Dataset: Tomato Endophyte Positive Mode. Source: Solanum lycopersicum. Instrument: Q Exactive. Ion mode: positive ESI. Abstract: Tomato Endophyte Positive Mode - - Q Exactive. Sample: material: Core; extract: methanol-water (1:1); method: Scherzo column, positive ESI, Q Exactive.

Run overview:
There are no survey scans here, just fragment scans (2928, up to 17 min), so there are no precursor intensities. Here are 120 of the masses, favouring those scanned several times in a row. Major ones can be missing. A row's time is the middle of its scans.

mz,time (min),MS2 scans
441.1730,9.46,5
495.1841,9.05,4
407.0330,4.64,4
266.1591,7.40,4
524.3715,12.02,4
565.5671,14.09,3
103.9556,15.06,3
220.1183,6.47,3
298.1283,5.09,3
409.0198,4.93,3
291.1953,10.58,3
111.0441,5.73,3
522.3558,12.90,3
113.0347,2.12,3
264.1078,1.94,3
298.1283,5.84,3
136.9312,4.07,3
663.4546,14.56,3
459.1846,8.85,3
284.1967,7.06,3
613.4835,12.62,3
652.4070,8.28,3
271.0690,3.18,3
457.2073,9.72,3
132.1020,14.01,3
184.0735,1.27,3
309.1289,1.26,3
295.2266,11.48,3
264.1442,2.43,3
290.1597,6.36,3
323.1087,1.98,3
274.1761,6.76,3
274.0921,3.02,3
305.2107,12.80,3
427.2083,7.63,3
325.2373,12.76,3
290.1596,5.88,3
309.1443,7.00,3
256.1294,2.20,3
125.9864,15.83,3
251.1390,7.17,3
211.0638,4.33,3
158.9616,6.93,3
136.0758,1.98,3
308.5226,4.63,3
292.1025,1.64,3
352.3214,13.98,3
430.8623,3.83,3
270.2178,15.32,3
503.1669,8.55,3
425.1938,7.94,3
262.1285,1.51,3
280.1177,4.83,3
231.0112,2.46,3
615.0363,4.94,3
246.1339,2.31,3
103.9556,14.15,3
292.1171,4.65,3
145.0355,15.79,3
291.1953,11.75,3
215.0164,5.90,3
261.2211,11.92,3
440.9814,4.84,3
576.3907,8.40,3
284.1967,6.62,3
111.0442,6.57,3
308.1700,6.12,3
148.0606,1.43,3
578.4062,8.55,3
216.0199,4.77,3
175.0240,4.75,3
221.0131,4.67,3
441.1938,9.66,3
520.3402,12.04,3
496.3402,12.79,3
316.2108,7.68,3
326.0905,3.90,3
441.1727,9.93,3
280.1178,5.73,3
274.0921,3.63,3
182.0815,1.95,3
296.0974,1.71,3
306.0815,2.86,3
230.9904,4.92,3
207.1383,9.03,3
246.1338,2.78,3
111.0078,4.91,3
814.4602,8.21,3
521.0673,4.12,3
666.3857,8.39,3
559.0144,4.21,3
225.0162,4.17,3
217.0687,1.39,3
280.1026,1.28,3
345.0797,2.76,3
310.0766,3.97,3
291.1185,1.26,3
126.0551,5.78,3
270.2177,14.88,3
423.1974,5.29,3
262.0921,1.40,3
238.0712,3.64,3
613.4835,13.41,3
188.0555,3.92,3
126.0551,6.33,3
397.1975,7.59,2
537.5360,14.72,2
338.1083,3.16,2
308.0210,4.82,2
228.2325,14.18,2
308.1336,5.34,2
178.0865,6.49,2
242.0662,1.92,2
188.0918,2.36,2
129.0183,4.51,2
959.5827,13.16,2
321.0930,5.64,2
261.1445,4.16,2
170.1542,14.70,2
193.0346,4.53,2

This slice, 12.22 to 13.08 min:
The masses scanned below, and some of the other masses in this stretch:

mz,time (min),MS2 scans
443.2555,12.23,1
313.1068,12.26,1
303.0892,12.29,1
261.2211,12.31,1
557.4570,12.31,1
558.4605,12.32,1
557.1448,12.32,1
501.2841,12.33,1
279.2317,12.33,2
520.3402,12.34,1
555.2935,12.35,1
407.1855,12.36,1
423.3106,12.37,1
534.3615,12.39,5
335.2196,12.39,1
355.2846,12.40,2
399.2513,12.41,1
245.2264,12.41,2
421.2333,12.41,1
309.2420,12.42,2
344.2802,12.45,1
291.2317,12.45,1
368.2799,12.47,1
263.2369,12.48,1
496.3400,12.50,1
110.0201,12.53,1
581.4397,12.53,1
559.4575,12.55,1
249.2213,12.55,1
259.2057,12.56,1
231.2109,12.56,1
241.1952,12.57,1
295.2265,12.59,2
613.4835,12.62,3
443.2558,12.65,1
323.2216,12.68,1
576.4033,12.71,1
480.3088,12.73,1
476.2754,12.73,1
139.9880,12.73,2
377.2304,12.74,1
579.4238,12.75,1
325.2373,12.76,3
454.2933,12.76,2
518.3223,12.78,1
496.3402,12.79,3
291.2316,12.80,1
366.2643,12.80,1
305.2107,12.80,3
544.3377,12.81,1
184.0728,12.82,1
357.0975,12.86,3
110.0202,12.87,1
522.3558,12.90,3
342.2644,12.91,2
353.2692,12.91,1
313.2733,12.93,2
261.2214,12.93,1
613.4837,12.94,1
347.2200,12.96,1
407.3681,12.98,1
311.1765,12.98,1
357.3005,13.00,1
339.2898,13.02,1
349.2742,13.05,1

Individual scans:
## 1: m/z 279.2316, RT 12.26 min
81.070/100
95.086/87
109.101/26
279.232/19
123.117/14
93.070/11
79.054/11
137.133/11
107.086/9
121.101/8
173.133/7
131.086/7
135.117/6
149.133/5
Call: Lipid FA 18:3 (C18H30O2, [M+H]+), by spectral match.
Fragment ions: 79.054 C6H7+; 81.070 C6H9+; 93.070 C7H9+; 95.086 C7H11+; 107.086 C8H11+; 109.101 C8H13+; 121.101 C9H13+; 123.117 C9H15+; 131.086 C10H11+; 135.117 C10H15+; 137.133 C10H17+; 149.133 C11H17+; 279.232 precursor

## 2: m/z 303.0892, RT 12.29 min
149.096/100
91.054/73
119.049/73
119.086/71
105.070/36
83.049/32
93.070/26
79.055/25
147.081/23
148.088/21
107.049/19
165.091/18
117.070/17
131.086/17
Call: Candidate ion formulas, none certain: C13H19O6S+, score 0.59; C16H16ClN2O2+, score 0.16. If right, neutral C13H18O6S, [M+H]+. Assuming C13H19O6S+: peaks explained: 165.091 C10H13O2+, 149.096 C10H13O+, 147.081 C10H11O+, 131.086 C10H11+, 119.086 C9H11+, 119.049 C8H7O+, 117.070 C9H9+, 107.049 C7H7O+, 105.070 C8H9+, 93.070 C7H9+, 91.054 C7H7+, 83.049 C5H7O+, 79.055 C6H7+.

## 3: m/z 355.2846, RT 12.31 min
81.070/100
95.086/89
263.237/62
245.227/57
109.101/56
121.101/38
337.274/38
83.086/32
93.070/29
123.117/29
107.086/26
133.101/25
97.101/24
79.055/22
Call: Likely formula C21H38O4 ([M+H]+, ion C21H39O4+). Confidence 0.96.
Fragment ions: 79.055 C6H7+; 81.070 C6H9+; 83.086 C6H11+; 93.070 C7H9+; 95.086 C7H11+; 97.101 C7H13+; 107.086 C8H11+; 109.101 C8H13+; 121.101 C9H13+; 123.117 C9H15+; 133.101 C10H13+; 245.227 C18H29+; 263.237 C18H31O+; 337.274 C21H37O3+

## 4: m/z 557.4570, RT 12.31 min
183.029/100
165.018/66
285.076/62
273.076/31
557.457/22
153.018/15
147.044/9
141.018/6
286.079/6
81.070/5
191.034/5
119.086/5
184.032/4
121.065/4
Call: The ion is C36H61O4+. A better scan would help confirm this. Some main peaks are unassigned, so the spectrum may be mixed.

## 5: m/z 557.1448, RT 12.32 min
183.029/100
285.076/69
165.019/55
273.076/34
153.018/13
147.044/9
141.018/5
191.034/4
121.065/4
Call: The ion is C31H25O10+. Confidence 0.95.
Fragment ions: 141.018 C6H5O4+; 147.044 C9H7O2+; 153.018 C7H5O4+; 165.019 C8H5O4+; 183.029 C8H7O5+; 191.034 C10H7O4+; 273.076 C15H13O5+; 285.076 C16H13O5+

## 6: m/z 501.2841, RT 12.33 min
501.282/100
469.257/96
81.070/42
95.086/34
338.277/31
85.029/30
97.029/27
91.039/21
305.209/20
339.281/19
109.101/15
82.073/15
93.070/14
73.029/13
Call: Precursor loses CH4O to 469.257. By mass alone: 109.101 C8H13+, 97.029 C5H5O2+, 95.086 C7H11+, 93.070 C7H9+, 91.039 C3H7O3+, 85.029 C4H5O2+, 81.070 C6H9+, 73.029 C3H5O2+.

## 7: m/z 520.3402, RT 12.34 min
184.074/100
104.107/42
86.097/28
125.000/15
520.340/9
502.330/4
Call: LPC 18:2, C26H50NO7P, [M+H]+; lysophosphatidylcholine by its class-specific fragments.
Fragment ions: 86.097 C5H12N+; 104.107 C5H14NO+; 125.000 C2H6O4P+; 184.074 C5H15NO4P+; 502.330 C26H49NO6P+; 520.340 precursor

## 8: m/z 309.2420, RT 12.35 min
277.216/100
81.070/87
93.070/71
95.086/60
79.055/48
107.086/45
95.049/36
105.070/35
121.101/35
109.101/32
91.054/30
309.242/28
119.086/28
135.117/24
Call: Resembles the [M+H-H2O]+ spectrum of FA 18:3;O2 (m/z 293.2111); the precursor differs by +CH4. That gives C19H33O3+. Treat the relationship as a lead only.
Fragment ions: 79.055 C6H7+; 81.070 C6H9+; 91.054 C7H7+; 93.070 C7H9+; 95.049 C6H7O+; 95.086 C7H11+; 105.070 C8H9+; 107.086 C8H11+; 109.101 C8H13+; 119.086 C9H11+; 121.101 C9H13+; 135.117 C10H15+; 309.242 precursor

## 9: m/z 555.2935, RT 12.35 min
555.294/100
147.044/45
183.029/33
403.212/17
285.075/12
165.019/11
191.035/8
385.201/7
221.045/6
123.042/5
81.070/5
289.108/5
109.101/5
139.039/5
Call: Probably LPI 16:0, C25H49O12P, as [M+H-H2O]+. A better scan would help confirm this. Confidence 0.77.
Fragment ions: 81.070 C6H9+; 109.101 C8H13+; 139.039 C7H7O3+; 147.044 C9H7O2+; 165.019 C8H5O4+; 183.029 C8H7O5+; 191.035 C10H7O4+; 221.045 C11H9O5+; 289.108 C16H17O5+; 385.201 C16H34O8P+; 403.212 C23H31O6+; 555.294 precursor

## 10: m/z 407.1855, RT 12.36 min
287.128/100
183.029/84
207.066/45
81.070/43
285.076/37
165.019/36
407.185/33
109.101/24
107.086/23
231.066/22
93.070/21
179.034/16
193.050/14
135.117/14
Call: Likely formula C25H26O5 ([M+H]+, ion C25H27O5+). Confidence 0.83.
Ranked candidates for C25H26O5 [M+H]+: Cycloaltilisin 7, CC(C)=CCCC1(C)C=Cc2c(cc(O)c3c2OC(c2ccc(O)cc2)CC3=O)O1 7%; CC(C)=CCCC1(C)C=Cc2c(cc3c(c2O)C(=O)CC(c2ccc(O)cc2)O3)O1 (in silico) 3%; other 90%
Fragment ions: 81.070 C6H9+; 93.070 C7H9+; 107.086 C8H11+; 109.101 C8H13+; 135.117 C10H15+; 165.019 C8H5O4+; 179.034 C9H7O4+; 183.029 C8H7O5+; 193.050 C10H9O4+; 207.066 C11H11O4+; 231.066 C13H11O4+; 285.076 C16H13O5+; 287.128 C17H19O4+; 407.185 precursor

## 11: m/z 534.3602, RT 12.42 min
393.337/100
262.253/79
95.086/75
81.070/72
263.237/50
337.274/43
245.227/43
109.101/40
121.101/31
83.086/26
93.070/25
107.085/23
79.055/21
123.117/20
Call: Candidate ion formulas, none certain: C34H48NO4+, score 0.19. By mass alone: 123.117 C9H15+, 121.101 C9H13+, 109.101 C8H13+, 107.085 C8H11+, 95.086 C7H11+, 93.070 C7H9+, 83.086 C6H11+, 81.070 C6H9+, 79.055 C6H7+.

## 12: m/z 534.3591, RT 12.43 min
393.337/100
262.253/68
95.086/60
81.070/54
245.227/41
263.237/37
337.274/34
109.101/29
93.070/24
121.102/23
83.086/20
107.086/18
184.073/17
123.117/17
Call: Candidate ion formulas, none certain: C34H48NO4+, score 0.69. Assuming C34H48NO4+: peaks explained: 337.274 C21H37O3+, 263.237 C18H31O+, 262.253 C18H32N+, 245.227 C18H29+, 123.117 C9H15+, 121.102 C9H13+, 109.101 C8H13+, 107.086 C8H11+, 95.086 C7H11+, 93.070 C7H9+, 83.086 C6H11+, 81.070 C6H9+.

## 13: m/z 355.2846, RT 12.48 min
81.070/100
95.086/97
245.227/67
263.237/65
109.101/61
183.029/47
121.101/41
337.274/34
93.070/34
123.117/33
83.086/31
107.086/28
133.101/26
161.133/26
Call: Likely formula C21H38O4 ([M+H]+, ion C21H39O4+). Confidence 0.94.
Fragment ions: 81.070 C6H9+; 83.086 C6H11+; 93.070 C7H9+; 95.086 C7H11+; 107.086 C8H11+; 109.101 C8H13+; 121.101 C9H13+; 123.117 C9H15+; 133.101 C10H13+; 161.133 C12H17+; 245.227 C18H29+; 263.237 C18H31O+; 337.274 C21H37O3+

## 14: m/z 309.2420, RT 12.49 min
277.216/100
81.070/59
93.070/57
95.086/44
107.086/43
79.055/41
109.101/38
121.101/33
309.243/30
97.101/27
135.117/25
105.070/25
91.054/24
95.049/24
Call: Probably FA 18:3;O methyl ester, C19H32O3, as [M+H]+. Confidence 0.74.
Fragment ions: 79.055 C6H7+; 81.070 C6H9+; 91.054 C7H7+; 93.070 C7H9+; 95.049 C6H7O+; 95.086 C7H11+; 97.101 C7H13+; 105.070 C8H9+; 107.086 C8H11+; 109.101 C8H13+; 121.101 C9H13+; 135.117 C10H15+; 277.216 C18H29O2+; 309.243 precursor

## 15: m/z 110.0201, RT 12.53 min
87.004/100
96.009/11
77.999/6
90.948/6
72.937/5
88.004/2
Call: Reads as inorganic or metal-containing ion. Confidence 0.92.

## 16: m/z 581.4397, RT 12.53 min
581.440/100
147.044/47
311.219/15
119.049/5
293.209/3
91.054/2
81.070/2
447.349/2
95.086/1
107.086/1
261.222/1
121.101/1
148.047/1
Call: Candidate ion formulas, none certain: C32H62NaO7+, score 0.45.

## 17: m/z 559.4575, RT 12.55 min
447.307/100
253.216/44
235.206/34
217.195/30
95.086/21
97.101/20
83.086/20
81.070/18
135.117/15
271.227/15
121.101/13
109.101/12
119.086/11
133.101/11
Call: By mass alone: 135.117 C10H15+, 133.101 C10H13+, 121.101 C9H13+, 119.086 C9H11+, 109.101 C8H13+, 97.101 C7H13+, 95.086 C7H11+, 83.086 C6H11+, 81.070 C6H9+.

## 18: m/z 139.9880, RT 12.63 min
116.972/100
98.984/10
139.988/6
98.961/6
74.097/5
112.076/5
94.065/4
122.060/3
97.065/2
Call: Reads as inorganic or metal-containing ion. Confidence 0.80.

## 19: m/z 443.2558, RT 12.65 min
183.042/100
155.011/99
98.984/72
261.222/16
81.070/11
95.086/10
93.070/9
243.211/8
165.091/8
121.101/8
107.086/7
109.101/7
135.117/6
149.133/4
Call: Candidate ion formulas, none certain: C23H40O6P+, score 0.61. If right, neutral C23H39O6P, [M+H]+. Assuming C23H40O6P+: fragments: 261.222 C18H29O+, 243.211 C18H27+, 183.042 C5H12O5P+, 165.091 C10H13O2+, 155.011 C3H8O5P+, 149.133 C11H17+, 135.117 C10H15+, 121.101 C9H13+, 109.101 C8H13+, 107.086 C8H11+, 98.984 H4O4P+, 95.086 C7H11+, 93.070 C7H9+, 81.070 C6H9+.

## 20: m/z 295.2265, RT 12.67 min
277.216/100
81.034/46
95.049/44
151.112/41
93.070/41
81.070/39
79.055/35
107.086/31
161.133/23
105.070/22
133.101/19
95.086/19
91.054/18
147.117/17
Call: A weak lead: FA 18:3;O, C18H30O3, [M+H]+. Confidence 0.55.
Fragment ions: 79.055 C6H7+; 81.034 C5H5O+; 81.070 C6H9+; 91.054 C7H7+; 93.070 C7H9+; 95.049 C6H7O+; 95.086 C7H11+; 105.070 C8H9+; 107.086 C8H11+; 133.101 C10H13+; 147.117 C11H15+; 151.112 C10H15O+; 161.133 C12H17+; 277.216 C18H29O2+

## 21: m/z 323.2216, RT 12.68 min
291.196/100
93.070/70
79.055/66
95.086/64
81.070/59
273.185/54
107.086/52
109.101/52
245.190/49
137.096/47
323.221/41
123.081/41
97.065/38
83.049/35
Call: A weak lead: FA 18:4;O2 methyl ester, C19H30O4, [M+H]+. Confidence 0.50.
Fragment ions: 79.055 C6H7+; 81.070 C6H9+; 83.049 C5H7O+; 93.070 C7H9+; 95.086 C7H11+; 97.065 C6H9O+; 107.086 C8H11+; 109.101 C8H13+; 123.081 C8H11O+; 137.096 C9H13O+; 245.190 C17H25O+; 273.185 C18H25O2+; 291.196 C18H27O3+; 323.221 precursor

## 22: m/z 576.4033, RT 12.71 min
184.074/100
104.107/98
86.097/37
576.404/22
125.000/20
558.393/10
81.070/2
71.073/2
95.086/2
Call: LPC 22:2, C30H58NO7P, [M+H]+; lysophosphatidylcholine by its class-specific fragments.
Fragment ions: 86.097 C5H12N+; 104.107 C5H14NO+; 125.000 C2H6O4P+; 184.074 C5H15NO4P+; 558.393 C30H57NO6P+; 576.404 precursor

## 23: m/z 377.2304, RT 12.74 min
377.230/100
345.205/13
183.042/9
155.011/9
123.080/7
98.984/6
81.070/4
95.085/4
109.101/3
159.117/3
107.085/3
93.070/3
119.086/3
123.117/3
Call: Likely formula C20H34O5 ([M+Na]+, ion C20H34NaO5+). Confidence 0.93.
Fragment ions: 81.070 C6H9+; 93.070 C7H9+; 95.085 C7H11+; 107.085 C8H11+; 109.101 C8H13+; 119.086 C9H11+; 123.080 C8H11O+; 123.117 C9H15+; 159.117 C12H15+; 345.205 C19H30NaO4+; 377.230 precursor

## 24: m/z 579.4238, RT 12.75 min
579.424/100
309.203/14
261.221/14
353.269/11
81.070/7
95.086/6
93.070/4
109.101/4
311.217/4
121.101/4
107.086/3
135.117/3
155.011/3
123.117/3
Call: By mass alone: 135.117 C10H15+, 123.117 C9H15+, 121.101 C9H13+, 109.101 C8H13+, 107.086 C8H11+, 95.086 C7H11+, 93.070 C7H9+, 81.070 C6H9+.

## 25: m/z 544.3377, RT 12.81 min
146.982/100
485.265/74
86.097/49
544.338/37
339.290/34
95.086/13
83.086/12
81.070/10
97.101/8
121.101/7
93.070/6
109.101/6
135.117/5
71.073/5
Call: Probably LPC 18:1, C26H52NO7P, as [M+Na]+. Confidence 0.89.
Fragment ions: 81.070 C6H9+; 83.086 C6H11+; 86.097 C5H12N+; 93.070 C7H9+; 95.086 C7H11+; 97.101 C7H13+; 109.101 C8H13+; 121.101 C9H13+; 135.117 C10H15+; 146.982 C2H5NaO4P+; 339.290 C21H39O3+; 485.265 C23H43NaO7P+; 544.338 precursor

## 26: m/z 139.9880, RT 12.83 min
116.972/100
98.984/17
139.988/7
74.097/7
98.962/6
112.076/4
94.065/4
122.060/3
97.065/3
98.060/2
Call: Reads as inorganic or metal-containing ion. Confidence 0.80.

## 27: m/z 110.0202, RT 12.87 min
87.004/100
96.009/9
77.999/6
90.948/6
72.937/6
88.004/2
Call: Reads as inorganic or metal-containing ion. Confidence 0.92.

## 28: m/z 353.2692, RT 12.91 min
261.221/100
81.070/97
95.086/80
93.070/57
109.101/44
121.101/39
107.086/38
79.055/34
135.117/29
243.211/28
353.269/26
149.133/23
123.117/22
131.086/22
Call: A weak lead: MG 18:3, C21H36O4, [M+H]+. Confidence 0.57.
Fragment ions: 79.055 C6H7+; 81.070 C6H9+; 93.070 C7H9+; 95.086 C7H11+; 107.086 C8H11+; 109.101 C8H13+; 121.101 C9H13+; 123.117 C9H15+; 131.086 C10H11+; 135.117 C10H15+; 149.133 C11H17+; 243.211 C18H27+; 261.221 C18H29O+; 353.269 precursor

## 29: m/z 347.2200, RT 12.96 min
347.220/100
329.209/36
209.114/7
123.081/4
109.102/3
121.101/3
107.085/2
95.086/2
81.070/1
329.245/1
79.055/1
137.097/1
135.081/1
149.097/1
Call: Ion formula probably C19H32NaO4+. This ion alone may not settle the call. Confidence 0.85.
Fragment ions: 81.070 C6H9+; 95.086 C7H11+; 107.085 C8H11+; 109.102 C8H13+; 121.101 C9H13+; 123.081 C8H11O+; 209.114 C10H18NaO3+; 329.209 C19H30NaO3+; 347.220 precursor

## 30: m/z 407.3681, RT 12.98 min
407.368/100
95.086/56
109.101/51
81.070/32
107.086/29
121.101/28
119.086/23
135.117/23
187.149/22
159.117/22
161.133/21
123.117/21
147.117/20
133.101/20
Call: The ion is C30H47+. Confidence 0.97.
Fragment ions: 81.070 C6H9+; 95.086 C7H11+; 107.086 C8H11+; 109.101 C8H13+; 119.086 C9H11+; 121.101 C9H13+; 123.117 C9H15+; 133.101 C10H13+; 135.117 C10H15+; 147.117 C11H15+; 159.117 C12H15+; 161.133 C12H17+; 187.149 C14H19+; 407.368 precursor

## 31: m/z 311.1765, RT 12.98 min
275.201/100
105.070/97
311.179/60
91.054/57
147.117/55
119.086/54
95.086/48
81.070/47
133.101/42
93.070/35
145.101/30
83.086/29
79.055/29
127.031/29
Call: Ion formula probably C18H28ClO2+. Confidence 0.50.
Fragment ions: 79.055 C6H7+; 81.070 C6H9+; 83.086 C6H11+; 91.054 C7H7+; 93.070 C7H9+; 95.086 C7H11+; 105.070 C8H9+; 119.086 C9H11+; 127.031 C7H8Cl+; 133.101 C10H13+; 145.101 C11H13+; 147.117 C11H15+; 275.201 C18H27O2+; 311.179 precursor

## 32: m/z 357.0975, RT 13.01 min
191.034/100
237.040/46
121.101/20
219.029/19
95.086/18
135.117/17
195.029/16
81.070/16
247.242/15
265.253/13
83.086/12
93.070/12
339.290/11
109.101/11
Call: Ion formula probably C19H17O7+. Confidence 0.82.
Ranked candidates for C19H16O7 [M+H]+: COc1cc(C2CC(=O)Oc3cc4c(cc32)OCO4)cc2c1OCCO2 21%; other 79%
Fragment ions: 81.070 C6H9+; 93.070 C7H9+; 95.086 C7H11+; 191.034 C10H7O4+; 195.029 C9H7O5+; 219.029 C11H7O5+; 237.040 C11H9O6+

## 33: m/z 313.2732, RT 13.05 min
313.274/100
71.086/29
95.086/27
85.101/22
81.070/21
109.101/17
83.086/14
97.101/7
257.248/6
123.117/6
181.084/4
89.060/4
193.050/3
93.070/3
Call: Probably MG 16:0, C19H38O4, as [M+H-H2O]+. Confidence 0.77.
Fragment ions: 71.086 C5H11+; 81.070 C6H9+; 83.086 C6H11+; 85.101 C6H13+; 93.070 C7H9+; 95.086 C7H11+; 97.101 C7H13+; 109.101 C8H13+; 123.117 C9H15+; 257.248 C16H33O2+; 313.274 precursor

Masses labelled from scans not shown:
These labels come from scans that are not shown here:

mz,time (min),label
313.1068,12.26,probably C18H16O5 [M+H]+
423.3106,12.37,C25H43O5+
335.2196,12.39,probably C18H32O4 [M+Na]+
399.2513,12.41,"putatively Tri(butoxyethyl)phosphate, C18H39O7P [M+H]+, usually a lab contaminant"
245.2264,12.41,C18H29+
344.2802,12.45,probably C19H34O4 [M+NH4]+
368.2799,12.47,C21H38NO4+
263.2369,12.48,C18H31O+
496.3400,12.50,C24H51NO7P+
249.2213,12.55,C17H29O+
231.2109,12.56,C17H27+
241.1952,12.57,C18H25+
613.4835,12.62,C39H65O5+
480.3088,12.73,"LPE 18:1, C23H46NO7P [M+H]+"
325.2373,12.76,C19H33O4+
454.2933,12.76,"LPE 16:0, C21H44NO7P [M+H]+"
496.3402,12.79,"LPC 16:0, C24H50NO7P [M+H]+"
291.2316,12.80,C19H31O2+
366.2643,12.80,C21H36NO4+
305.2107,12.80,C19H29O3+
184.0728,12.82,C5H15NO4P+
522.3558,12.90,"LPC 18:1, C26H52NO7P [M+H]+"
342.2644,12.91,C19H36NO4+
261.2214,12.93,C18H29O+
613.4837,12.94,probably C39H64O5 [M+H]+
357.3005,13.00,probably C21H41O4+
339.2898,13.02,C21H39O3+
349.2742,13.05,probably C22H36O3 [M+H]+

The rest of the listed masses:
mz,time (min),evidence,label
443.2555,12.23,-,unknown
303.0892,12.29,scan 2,unknown
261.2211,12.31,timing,probably [M+H-H2O]+ of the molecule that gives 279.2317 (putatively FA 18:3)
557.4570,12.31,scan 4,probably C36H61O4+ (the spectrum may be mixed)
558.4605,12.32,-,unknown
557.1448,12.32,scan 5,C31H25O10+
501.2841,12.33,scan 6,unknown
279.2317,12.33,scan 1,"putatively FA 18:3, C18H30O2 [M+H]+"
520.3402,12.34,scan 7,"LPC 18:2, C26H50NO7P [M+H]+"
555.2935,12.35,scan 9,"likely LPI 16:0, C25H49O12P [M+H-H2O]+"
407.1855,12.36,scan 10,probably C25H26O5 [M+H]+
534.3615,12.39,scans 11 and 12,unknown
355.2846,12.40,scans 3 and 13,probably C21H38O4 [M+H]+
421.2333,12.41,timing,"probably [M+Na]+ of the molecule that gives 399.2513 (putatively Tri(butoxyethyl)phosphate), usually a lab contaminant"
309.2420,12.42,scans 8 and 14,"likely FA 18:3;O methyl ester, C19H32O3 [M+H]+"
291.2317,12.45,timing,probably [M+H-H2O]+ of the molecule that gives 309.2420 (likely FA 18:3;O methyl ester)
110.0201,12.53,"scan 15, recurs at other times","probably an inorganic or metal-containing ion (perhaps background, or a peak's tail)"
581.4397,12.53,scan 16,unknown
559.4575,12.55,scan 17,unknown
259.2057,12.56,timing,probably [M+H-2H2O]+ of the molecule that gives 295.2265 (tentatively FA 18:3;O)
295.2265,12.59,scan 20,"tentatively FA 18:3;O, C18H30O3 [M+H]+"
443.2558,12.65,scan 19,unknown
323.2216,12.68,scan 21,"tentatively FA 18:4;O2 methyl ester, C19H30O4 [M+H]+"
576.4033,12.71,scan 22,"LPC 22:2, C30H58NO7P [M+H]+"
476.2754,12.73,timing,probably [M+Na]+ of the molecule that gives 454.2933 (LPE 16:0)
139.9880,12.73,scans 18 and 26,probably an inorganic or metal-containing ion
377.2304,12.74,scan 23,probably C20H34O5 [M+Na]+
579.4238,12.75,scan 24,unknown
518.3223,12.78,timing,probably [M+Na]+ of the molecule that gives 496.3402 (LPC 16:0)
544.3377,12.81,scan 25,"likely LPC 18:1, C26H52NO7P [M+Na]+"
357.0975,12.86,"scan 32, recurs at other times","tentatively C19H17O7+ (perhaps background, or a peak's tail)"
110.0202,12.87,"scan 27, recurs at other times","probably an inorganic or metal-containing ion (perhaps background, or a peak's tail)"
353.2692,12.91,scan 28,"tentatively MG 18:3, C21H36O4 [M+H]+"
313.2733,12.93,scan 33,"likely MG 16:0, C19H38O4 [M+H-H2O]+"
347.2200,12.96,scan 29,tentatively C19H32NaO4+
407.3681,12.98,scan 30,C30H47+
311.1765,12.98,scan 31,tentatively C18H28ClO2+

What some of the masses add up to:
- At 12.33 min, 2 masses probably come from one molecule, putatively FA 18:3 (C18H30O2): 279.2317 [M+H]+ and 261.2211 [M+H-H2O]+.
- At 12.41 min, 2 masses probably come from one molecule, putatively Tri(butoxyethyl)phosphate (C18H39O7P), usually a lab contaminant: 399.2513 [M+H]+ and 421.2333 [M+Na]+.
- At 12.42 min, 2 masses probably come from one molecule, likely FA 18:3;O methyl ester (C19H32O3): 309.2420 [M+H]+ and 291.2317 [M+H-H2O]+.
- At 12.59 min, 2 masses probably come from one molecule, tentatively FA 18:3;O (C18H30O3): 295.2265 [M+H]+ and 259.2057 [M+H-2H2O]+.
- At 12.76 min, 2 masses probably come from one molecule, LPE 16:0 (C21H44NO7P): 454.2933 [M+H]+ and 476.2754 [M+Na]+.
- At 12.79 min, 2 masses probably come from one molecule, LPC 16:0 (C24H50NO7P): 496.3402 [M+H]+ and 518.3223 [M+Na]+.